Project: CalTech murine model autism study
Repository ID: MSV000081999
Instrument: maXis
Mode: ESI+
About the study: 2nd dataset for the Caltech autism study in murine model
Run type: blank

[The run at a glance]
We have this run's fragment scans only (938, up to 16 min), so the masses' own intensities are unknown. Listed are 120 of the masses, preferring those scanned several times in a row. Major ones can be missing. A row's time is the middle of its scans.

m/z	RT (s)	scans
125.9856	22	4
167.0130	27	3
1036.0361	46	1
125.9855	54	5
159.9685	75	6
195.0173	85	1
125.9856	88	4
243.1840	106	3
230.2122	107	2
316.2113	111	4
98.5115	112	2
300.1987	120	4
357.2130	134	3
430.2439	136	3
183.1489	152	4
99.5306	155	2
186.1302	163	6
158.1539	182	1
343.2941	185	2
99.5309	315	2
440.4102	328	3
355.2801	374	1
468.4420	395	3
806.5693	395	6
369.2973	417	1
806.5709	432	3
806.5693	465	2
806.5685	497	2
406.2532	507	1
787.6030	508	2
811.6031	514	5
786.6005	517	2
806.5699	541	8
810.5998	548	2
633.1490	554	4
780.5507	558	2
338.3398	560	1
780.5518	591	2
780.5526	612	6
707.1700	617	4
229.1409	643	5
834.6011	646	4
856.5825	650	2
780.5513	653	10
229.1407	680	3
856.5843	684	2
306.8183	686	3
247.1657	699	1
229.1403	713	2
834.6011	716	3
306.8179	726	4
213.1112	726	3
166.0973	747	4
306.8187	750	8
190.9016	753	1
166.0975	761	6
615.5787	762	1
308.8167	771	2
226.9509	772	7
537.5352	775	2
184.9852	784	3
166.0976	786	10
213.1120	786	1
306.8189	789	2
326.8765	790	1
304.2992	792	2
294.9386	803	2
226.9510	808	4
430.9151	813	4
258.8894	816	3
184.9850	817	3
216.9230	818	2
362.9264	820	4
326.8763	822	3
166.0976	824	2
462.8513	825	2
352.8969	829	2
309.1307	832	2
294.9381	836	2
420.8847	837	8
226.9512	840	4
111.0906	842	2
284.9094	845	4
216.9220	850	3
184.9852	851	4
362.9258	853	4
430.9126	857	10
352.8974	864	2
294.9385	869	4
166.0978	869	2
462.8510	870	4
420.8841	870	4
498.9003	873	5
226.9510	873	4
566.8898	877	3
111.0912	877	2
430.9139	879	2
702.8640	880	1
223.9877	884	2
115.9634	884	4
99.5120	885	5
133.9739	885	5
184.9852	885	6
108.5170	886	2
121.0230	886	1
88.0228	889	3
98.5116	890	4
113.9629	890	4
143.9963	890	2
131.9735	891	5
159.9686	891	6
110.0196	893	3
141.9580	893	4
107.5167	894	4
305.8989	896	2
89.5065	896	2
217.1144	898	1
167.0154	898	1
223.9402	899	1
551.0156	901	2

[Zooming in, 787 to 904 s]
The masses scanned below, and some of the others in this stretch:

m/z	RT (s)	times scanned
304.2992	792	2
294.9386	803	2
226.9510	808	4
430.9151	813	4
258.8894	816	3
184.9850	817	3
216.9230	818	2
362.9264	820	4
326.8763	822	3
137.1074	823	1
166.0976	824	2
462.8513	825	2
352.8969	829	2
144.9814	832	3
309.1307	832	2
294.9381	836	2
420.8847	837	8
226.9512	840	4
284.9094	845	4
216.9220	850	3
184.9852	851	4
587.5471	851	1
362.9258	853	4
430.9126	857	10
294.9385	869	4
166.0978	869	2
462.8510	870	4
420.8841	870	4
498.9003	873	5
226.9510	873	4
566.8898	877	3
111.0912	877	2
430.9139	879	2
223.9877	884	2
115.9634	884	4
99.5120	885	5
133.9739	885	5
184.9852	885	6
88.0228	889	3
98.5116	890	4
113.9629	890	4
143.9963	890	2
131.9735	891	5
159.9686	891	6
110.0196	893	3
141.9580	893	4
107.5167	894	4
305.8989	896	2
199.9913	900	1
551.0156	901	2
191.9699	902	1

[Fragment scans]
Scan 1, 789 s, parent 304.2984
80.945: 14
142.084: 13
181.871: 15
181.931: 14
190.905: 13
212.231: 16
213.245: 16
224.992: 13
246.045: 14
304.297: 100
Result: Ion formula C21H38N+; adduct and structure open. A better scan would help confirm this. Some main peaks are unassigned, so the spectrum may be mixed.

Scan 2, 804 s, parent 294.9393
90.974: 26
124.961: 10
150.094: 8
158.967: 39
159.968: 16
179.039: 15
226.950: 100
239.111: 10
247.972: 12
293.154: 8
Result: Reads as salt cluster ion. Confidence 0.80.

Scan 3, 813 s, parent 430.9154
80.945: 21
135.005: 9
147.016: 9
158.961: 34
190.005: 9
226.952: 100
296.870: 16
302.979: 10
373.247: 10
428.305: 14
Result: Reads as salt cluster ion. A better scan would help confirm this. Confidence 0.51.

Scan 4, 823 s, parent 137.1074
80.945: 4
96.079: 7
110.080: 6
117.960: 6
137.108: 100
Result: Ion formula C8H13N2+; adduct and structure open.

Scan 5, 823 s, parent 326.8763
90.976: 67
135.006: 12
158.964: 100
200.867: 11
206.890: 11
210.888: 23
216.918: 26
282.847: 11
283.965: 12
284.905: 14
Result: Reads as inorganic or metal-containing ion. A better scan would help confirm this. Confidence 0.71.

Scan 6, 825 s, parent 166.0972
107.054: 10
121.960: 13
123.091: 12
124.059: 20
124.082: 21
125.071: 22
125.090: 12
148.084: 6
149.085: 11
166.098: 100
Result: Ion formula probably C8H12N3O+. A better scan would help confirm this.

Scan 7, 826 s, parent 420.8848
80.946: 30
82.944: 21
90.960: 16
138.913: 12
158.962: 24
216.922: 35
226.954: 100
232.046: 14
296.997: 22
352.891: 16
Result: Reads as inorganic or metal-containing ion. A better scan would help confirm this. Confidence 0.73.

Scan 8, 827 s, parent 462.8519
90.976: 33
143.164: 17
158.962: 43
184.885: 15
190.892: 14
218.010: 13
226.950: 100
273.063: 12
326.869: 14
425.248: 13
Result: Reads as inorganic or metal-containing ion. A better scan would help confirm this. Confidence 0.78.

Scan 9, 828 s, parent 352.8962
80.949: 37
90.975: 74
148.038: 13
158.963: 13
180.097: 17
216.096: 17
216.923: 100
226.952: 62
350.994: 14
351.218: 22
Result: Reads as inorganic or metal-containing ion. Confidence 0.80.

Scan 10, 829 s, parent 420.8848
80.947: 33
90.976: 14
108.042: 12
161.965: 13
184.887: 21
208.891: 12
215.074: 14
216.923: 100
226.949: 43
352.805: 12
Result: Reads as inorganic or metal-containing ion. A better scan would help confirm this. Confidence 0.76.

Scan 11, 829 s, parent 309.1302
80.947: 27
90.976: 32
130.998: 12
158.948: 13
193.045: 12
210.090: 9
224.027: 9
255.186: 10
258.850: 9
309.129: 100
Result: Ion formula probably C11H21N2O8+. The call may need more than this one scan.

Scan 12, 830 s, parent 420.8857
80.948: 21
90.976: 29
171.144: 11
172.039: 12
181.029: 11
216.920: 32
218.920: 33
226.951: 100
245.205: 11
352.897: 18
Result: Reads as inorganic or metal-containing ion. A better scan would help confirm this. Confidence 0.75.

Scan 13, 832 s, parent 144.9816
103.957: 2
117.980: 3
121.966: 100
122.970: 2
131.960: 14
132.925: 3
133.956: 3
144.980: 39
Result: Reads as inorganic or metal-containing ion. Confidence 0.80.

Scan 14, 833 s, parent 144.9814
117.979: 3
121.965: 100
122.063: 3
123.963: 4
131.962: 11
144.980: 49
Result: Reads as inorganic or metal-containing ion. Confidence 0.80.

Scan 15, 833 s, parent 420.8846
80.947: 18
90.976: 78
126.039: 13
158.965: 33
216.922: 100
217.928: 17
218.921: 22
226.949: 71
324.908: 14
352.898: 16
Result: Reads as inorganic or metal-containing ion. A better scan would help confirm this. Confidence 0.74.

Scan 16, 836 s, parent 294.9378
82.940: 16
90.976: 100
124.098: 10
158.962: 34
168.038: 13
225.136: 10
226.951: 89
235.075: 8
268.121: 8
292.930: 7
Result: Reads as salt cluster ion. Confidence 0.80.

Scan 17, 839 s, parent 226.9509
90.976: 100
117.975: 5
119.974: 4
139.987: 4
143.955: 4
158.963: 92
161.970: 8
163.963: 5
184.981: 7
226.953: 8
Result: Reads as salt cluster ion. Confidence 0.80.

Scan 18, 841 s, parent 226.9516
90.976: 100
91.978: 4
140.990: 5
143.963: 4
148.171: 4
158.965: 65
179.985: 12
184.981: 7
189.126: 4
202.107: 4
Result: Reads as salt cluster ion. Confidence 0.97.

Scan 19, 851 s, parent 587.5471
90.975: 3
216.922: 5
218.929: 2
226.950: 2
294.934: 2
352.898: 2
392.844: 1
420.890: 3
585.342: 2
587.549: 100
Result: Ion formula C36H72N2NaO2+; adduct and structure open. Another ion of the same compound would help confirm this.

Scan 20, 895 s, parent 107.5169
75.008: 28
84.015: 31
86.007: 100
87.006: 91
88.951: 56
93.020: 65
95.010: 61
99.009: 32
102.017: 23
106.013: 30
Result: Not annotated.

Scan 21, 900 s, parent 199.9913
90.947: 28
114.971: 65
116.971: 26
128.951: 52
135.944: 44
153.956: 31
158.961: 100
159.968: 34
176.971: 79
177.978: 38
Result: Reads as inorganic or metal-containing ion. A better scan would help confirm this. Confidence 0.76.

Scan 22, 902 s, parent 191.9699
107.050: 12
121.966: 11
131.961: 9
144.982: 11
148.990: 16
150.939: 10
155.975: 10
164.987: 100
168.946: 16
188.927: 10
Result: No confident match or formula.

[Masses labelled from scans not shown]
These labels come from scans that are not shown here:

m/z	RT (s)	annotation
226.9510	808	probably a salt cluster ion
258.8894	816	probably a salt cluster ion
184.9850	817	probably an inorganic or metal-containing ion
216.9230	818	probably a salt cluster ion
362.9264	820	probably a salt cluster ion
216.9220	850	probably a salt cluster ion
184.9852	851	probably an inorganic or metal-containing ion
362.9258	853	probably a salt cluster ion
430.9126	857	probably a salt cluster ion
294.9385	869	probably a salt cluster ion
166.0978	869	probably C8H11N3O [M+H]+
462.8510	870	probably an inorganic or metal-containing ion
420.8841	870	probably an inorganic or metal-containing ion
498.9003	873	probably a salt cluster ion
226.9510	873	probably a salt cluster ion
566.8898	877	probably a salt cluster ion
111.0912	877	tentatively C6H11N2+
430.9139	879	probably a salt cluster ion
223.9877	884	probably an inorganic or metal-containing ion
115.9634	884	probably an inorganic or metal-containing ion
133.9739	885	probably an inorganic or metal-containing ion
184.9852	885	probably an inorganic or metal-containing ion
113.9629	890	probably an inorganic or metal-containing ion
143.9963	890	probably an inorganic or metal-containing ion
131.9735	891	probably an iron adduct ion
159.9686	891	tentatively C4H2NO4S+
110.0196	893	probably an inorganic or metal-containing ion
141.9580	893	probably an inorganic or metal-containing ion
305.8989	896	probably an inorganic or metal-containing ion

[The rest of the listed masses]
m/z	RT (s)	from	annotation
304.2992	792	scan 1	probably C21H38N+ (the spectrum may be mixed)
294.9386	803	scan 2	probably a salt cluster ion
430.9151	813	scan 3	probably a salt cluster ion
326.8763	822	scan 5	probably an inorganic or metal-containing ion
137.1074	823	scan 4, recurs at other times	probably C8H13N2+ (perhaps background, or a peak's tail)
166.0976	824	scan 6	tentatively C8H12N3O+
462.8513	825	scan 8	probably an inorganic or metal-containing ion
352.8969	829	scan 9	probably an inorganic or metal-containing ion
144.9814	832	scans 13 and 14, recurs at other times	probably an inorganic or metal-containing ion (perhaps background, or a peak's tail)
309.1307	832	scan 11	tentatively C11H21N2O8+
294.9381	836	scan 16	probably a salt cluster ion
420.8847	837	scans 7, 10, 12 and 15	probably an inorganic or metal-containing ion
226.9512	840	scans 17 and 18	probably a salt cluster ion
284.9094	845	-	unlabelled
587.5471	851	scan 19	probably C36H72N2NaO2+
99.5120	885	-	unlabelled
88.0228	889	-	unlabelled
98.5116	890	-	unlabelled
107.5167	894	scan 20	unlabelled
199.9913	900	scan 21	probably an inorganic or metal-containing ion
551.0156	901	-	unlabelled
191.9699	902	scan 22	unlabelled